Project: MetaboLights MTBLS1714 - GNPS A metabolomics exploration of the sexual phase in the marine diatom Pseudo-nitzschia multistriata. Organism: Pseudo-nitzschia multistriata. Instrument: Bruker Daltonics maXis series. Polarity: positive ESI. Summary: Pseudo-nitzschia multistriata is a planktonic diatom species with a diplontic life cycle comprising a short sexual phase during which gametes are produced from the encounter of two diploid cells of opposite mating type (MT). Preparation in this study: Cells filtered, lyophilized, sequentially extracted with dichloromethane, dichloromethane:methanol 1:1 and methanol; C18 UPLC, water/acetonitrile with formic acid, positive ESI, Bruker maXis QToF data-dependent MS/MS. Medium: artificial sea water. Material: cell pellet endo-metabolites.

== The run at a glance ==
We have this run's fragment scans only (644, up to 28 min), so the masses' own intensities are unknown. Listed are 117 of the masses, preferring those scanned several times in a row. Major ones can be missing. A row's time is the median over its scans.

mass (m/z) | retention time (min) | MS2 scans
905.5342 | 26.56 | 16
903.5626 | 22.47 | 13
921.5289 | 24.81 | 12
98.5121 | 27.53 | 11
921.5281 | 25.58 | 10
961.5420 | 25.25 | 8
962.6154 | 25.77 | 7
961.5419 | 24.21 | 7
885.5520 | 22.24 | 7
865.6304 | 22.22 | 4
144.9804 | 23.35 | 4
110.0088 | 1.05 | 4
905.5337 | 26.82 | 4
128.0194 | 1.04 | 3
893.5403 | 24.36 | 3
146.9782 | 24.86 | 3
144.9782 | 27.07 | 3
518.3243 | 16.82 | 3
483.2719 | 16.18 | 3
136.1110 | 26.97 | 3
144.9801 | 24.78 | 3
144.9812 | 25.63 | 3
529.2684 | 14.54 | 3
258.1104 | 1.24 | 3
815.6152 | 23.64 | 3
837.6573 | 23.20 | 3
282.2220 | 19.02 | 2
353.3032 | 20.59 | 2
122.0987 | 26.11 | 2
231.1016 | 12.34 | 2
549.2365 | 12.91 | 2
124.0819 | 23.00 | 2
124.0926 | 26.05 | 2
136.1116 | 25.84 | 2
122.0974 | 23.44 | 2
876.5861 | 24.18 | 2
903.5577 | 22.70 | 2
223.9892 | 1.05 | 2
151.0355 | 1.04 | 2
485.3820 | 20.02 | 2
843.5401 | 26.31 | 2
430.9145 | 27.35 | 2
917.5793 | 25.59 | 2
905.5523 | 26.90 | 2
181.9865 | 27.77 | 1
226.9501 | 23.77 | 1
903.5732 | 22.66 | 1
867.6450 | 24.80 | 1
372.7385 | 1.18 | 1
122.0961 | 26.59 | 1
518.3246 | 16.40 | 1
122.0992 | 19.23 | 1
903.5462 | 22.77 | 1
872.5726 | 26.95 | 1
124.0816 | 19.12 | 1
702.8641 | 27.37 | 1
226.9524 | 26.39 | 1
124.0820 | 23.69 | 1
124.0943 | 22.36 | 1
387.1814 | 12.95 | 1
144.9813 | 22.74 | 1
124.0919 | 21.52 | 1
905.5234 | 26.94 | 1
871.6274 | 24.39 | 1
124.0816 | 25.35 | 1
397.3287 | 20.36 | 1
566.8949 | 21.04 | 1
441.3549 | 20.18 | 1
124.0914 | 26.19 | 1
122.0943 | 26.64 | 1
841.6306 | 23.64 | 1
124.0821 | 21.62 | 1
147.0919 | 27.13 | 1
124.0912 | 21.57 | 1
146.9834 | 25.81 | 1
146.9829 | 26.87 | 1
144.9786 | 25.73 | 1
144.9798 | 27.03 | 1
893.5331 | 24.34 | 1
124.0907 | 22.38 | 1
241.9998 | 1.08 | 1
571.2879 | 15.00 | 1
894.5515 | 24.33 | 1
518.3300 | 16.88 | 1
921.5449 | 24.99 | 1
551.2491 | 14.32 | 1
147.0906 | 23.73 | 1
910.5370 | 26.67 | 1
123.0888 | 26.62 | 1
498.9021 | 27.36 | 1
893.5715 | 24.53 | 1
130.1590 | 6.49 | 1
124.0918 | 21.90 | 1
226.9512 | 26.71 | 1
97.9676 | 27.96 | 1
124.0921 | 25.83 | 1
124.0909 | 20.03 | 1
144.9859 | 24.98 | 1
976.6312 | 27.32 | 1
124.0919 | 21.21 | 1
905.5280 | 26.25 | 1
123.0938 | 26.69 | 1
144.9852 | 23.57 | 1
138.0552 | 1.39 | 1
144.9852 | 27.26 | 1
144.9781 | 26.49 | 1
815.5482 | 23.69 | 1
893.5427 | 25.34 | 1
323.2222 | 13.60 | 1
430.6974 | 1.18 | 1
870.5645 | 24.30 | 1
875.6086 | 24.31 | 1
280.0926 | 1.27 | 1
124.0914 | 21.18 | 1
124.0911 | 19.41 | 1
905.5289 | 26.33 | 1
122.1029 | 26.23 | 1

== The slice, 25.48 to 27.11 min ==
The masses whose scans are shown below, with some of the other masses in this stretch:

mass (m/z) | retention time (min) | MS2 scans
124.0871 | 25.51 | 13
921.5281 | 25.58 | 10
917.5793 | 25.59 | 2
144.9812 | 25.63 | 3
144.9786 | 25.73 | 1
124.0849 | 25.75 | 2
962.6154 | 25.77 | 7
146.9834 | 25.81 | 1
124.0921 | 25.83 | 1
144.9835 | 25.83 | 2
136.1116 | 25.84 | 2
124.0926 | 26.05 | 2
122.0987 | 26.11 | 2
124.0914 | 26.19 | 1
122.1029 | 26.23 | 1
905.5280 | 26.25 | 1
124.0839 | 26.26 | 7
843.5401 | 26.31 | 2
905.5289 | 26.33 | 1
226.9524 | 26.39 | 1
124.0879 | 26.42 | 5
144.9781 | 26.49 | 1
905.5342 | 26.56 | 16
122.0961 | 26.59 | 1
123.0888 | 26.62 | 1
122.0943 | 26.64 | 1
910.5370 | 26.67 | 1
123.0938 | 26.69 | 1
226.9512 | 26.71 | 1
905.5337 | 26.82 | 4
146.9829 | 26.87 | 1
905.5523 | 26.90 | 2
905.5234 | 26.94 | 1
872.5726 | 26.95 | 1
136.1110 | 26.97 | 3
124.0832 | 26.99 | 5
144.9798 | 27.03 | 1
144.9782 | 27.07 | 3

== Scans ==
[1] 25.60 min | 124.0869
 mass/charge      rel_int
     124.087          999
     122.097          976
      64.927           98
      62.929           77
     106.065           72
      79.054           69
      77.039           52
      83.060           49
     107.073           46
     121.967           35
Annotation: Ion formula probably C6H10N3+. This spectrum alone may not be enough to confirm it.

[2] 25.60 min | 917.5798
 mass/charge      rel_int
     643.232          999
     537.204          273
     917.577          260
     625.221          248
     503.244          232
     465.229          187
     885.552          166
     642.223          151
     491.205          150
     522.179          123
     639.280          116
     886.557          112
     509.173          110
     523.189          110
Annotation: Ion formula probably C56H77N4O7+. This scan alone may not settle the call.
Chance of each structure for C56H76N4O7 [M+H]+:
  C=Cc1c(C)c2cc3nc(c4c5nc(cc6[nH]c(cc1[nH]2)c(C)c6CC)C(C)=C5C(=O)OC4(OC)C(=O)OC)C(CCC(=O)OCC=C(C)CCCC(C)CCCC(C)CCCC(C)C)C3C 0.31
  C=Cc1c2[nH]c(c1C)C=C1N=C(C(=C(O)C(=O)OC)C3=NC(=CC4=NC(=C2)C(C)=C4CC)C(C)=C3C(=O)OC)C(CCC(=O)OCC=C(C)CCCC(C)CCCC(C)CCCC(C)C)C1C 0.03
  none of these 0.66
Assigned peaks:
  509.173 = C30H25N2O6+
  522.179 = C31H26N2O6+•
  523.189 = C31H27N2O6+
  537.204 = C32H29N2O6+
  639.280 = C36H39N4O7+
  885.552 = C55H73N4O6+ loss of CH4O
  886.557 = C55H74N4O6+•
  917.577 = C56H77N4O7+ (precursor)

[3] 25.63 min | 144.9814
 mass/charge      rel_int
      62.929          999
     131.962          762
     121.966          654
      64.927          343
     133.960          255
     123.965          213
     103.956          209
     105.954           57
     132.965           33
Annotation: Likely inorganic or metal-containing ion.

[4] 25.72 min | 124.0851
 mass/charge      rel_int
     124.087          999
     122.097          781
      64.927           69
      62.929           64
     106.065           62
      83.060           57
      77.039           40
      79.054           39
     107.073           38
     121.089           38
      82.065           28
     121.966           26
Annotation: Small ions: 83.060 C4H7N2+, 79.054 C6H7+, 77.039 C6H5+. No formula scored well. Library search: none.

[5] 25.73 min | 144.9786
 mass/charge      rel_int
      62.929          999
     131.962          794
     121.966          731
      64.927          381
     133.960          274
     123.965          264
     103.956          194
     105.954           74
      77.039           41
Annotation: Likely inorganic or metal-containing ion.

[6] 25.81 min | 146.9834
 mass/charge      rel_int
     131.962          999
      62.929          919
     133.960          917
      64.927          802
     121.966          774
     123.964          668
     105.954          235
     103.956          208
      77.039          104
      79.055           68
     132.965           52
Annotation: Likely inorganic or metal-containing ion.

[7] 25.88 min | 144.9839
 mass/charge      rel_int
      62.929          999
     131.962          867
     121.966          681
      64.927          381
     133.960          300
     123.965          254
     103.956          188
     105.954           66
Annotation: Likely inorganic or metal-containing ion.

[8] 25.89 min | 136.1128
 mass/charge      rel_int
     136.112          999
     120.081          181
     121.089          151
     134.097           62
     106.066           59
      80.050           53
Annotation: Ion formula probably C9H14N+.
Assigned peaks:
  80.050 = C5H6N+ loss of C4H8
  106.066 = C7H8N+ loss of C2H6
  120.081 = C8H10N+ loss of CH4
  121.089 = C8H11N+•
  136.112 = C9H14N+ (precursor)

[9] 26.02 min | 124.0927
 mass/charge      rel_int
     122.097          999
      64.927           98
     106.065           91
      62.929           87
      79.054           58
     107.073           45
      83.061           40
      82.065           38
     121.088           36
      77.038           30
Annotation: No formula scored well. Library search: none.

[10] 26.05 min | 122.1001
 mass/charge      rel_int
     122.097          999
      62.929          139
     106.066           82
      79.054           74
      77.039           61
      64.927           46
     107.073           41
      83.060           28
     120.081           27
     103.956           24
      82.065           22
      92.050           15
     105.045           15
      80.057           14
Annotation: No formula scored well. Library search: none.

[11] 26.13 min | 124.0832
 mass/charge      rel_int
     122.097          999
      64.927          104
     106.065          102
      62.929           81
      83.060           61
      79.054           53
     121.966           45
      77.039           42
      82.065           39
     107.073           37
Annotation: No formula scored well. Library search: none.

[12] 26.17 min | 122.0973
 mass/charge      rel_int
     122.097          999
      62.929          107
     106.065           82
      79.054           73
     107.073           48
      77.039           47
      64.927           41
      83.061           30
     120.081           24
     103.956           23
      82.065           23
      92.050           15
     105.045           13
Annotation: Likely formula C8H11N ([M+H]+, ion C8H12N+).
Chance of each structure for C8H11N [M+H]+:
  2,5-Xylidine, Cc1ccc(C)c(N)c1 0.17
  3,5-Xylidine, Cc1cc(C)cc(N)c1 0.11
  2,3-Xylidine, Cc1cccc(N)c1C 0.09
  N,N-Dimethylaniline, CN(C)c1ccccc1 0.08
  2,4-Dimethylaniline, Cc1ccc(N)c(C)c1 0.07
  none of these 0.48
Assigned peaks:
  77.039 = C6H5+ loss of C2H7N
  79.054 = C6H7+ loss of C2H5N
  82.065 = C5H8N+ loss of C3H4
  92.050 = C6H6N+ loss of C2H6
  106.065 = C7H8N+ loss of CH4
  107.073 = C7H9N+•
  122.097 = C8H12N+ (precursor)

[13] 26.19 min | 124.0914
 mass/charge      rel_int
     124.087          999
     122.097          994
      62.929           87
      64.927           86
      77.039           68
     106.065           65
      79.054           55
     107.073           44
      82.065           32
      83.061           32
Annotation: No formula scored well. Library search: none.

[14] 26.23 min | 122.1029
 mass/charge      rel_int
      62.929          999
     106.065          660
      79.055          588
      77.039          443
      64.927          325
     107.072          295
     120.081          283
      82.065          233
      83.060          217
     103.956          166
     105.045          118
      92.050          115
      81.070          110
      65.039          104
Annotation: No formula scored well. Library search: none.

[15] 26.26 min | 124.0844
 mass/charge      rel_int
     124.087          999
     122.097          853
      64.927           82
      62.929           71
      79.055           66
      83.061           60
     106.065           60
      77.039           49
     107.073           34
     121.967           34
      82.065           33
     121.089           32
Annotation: No formula scored well. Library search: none.

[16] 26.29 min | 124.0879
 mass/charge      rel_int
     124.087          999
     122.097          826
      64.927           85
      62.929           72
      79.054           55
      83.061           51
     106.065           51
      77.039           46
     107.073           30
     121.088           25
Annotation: Ion formula probably C6H10N3+.

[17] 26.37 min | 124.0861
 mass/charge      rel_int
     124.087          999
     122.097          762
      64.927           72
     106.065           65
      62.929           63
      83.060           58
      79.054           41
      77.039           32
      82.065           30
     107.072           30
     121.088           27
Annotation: Small ions: 83.060 C4H7N2+, 79.054 C6H7+. No formula scored well. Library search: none.

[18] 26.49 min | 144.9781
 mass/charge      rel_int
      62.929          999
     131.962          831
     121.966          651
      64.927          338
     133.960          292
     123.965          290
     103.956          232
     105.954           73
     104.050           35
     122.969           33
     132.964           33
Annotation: Likely inorganic or metal-containing ion.

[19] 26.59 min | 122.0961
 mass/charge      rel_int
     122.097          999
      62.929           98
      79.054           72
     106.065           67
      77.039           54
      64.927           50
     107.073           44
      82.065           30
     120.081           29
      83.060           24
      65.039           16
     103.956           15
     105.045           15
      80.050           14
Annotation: Likely formula C8H11N ([M+H]+, ion C8H12N+).
Chance of each structure for C8H11N [M+H]+:
  2,4,6-Trimethylpyridine, Cc1cc(C)nc(C)c1 0.21
  2,3,6-trimethylpyridine, Cc1ccc(C)c(C)n1 0.03
  none of these 0.76
Assigned peaks:
  65.039 = C5H5+ loss of C3H7N
  77.039 = C6H5+ loss of C2H7N
  79.054 = C6H7+ loss of C2H5N
  80.050 = C5H6N+ loss of C3H6
  82.065 = C5H8N+ loss of C3H4
  106.065 = C7H8N+ loss of CH4
  107.073 = C7H9N+•
  122.097 = C8H12N+ (precursor)

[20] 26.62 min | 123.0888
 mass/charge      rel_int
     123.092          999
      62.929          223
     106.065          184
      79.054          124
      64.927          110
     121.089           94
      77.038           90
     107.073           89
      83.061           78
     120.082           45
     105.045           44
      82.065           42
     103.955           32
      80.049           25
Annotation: No formula scored well. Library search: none.

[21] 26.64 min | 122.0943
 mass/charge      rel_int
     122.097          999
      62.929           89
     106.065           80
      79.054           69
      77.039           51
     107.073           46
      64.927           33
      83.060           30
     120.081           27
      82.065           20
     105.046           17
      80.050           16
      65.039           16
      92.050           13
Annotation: Likely formula C8H11N ([M+H]+, ion C8H12N+).
Chance of each structure for C8H11N [M+H]+:
  2,5-Xylidine, Cc1ccc(C)c(N)c1 0.20
  2,3-Xylidine, Cc1cccc(N)c1C 0.11
  2,4-Dimethylaniline, Cc1ccc(N)c(C)c1 0.07
  N,N-Dimethylaniline, CN(C)c1ccccc1 0.07
  3,5-Xylidine, Cc1cc(C)cc(N)c1 0.06
  none of these 0.49
Assigned peaks:
  65.039 = C5H5+ loss of C3H7N
  77.039 = C6H5+ loss of C2H7N
  79.054 = C6H7+ loss of C2H5N
  80.050 = C5H6N+ loss of C3H6
  82.065 = C5H8N+ loss of C3H4
  92.050 = C6H6N+ loss of C2H6
  106.065 = C7H8N+ loss of CH4
  107.073 = C7H9N+•
  122.097 = C8H12N+ (precursor)

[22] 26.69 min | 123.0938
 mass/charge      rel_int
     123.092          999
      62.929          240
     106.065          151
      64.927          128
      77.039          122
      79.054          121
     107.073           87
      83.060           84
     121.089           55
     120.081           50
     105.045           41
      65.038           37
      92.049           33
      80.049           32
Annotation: Likely formula C7H10N2 ([M+H]+, ion C7H11N2+).
Chance of each structure for C7H10N2 [M+H]+:
  2,6-diaminotoluene, Cc1c(N)cccc1N 0.11
  2,3-Diaminotoluene, Cc1cccc(N)c1N 0.11
  3,4-Diaminotoluene, Cc1ccc(N)c(N)c1 0.07
  2,4-Diaminotoluene, Cc1ccc(N)cc1N 0.04
  none of these 0.67
Assigned peaks:
  65.038 = C5H5+ loss of C2H6N2
  77.039 = C6H5+ loss of CH6N2
  79.054 = C6H7+ loss of CH4N2
  80.049 = C5H6N+ loss of C2H5N
  83.060 = C4H7N2+ loss of C3H4
  92.049 = C6H6N+ loss of CH5N
  106.065 = C7H8N+ loss of NH3
  107.073 = C7H9N+•

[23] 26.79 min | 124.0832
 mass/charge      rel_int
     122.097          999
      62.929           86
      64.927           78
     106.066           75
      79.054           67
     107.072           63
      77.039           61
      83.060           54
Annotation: No formula scored well. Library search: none.

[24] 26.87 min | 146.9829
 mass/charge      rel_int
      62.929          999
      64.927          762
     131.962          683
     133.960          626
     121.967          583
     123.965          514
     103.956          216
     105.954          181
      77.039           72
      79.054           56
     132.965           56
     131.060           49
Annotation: Likely inorganic or metal-containing ion.

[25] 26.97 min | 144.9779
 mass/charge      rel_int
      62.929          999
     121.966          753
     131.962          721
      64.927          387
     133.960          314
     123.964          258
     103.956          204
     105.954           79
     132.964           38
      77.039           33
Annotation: Likely inorganic or metal-containing ion.

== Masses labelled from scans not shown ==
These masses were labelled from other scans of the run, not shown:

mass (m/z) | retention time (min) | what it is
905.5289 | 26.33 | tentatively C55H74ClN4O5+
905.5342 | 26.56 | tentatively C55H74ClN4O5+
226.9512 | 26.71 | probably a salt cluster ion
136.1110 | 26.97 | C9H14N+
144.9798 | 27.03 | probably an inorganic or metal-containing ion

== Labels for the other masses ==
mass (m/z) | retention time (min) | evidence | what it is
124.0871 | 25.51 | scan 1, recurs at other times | tentatively C6H10N3+ (perhaps background, or a peak's tail)
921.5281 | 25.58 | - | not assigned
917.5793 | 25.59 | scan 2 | tentatively C56H77N4O7+
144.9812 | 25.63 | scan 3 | probably an inorganic or metal-containing ion
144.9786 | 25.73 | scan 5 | probably an inorganic or metal-containing ion
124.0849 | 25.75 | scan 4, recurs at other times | not assigned (perhaps background, or a peak's tail)
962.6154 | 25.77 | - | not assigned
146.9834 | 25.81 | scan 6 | probably an inorganic or metal-containing ion
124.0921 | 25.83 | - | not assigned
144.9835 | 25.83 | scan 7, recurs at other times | probably an inorganic or metal-containing ion (perhaps background, or a peak's tail)
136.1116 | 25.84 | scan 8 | tentatively C9H14N+
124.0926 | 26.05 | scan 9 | not assigned
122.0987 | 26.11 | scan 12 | probably C8H11N [M+H]+
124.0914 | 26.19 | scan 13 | not assigned
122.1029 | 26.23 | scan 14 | not assigned
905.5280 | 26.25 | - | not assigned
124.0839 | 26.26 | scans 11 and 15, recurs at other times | not assigned (perhaps background, or a peak's tail)
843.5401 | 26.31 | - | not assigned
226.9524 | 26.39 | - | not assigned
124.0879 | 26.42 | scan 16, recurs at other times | tentatively C6H10N3+ (perhaps background, or a peak's tail)
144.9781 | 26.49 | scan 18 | probably an inorganic or metal-containing ion
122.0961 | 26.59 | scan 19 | probably C8H11N [M+H]+
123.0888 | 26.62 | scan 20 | not assigned
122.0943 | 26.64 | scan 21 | probably C8H11N [M+H]+
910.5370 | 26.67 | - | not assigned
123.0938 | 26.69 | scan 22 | probably C7H10N2 [M+H]+
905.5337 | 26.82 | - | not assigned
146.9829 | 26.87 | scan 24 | probably an inorganic or metal-containing ion
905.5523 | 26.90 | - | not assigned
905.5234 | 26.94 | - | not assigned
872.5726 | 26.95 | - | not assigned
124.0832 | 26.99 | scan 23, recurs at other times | not assigned (perhaps background, or a peak's tail)
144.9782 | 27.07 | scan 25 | probably an inorganic or metal-containing ion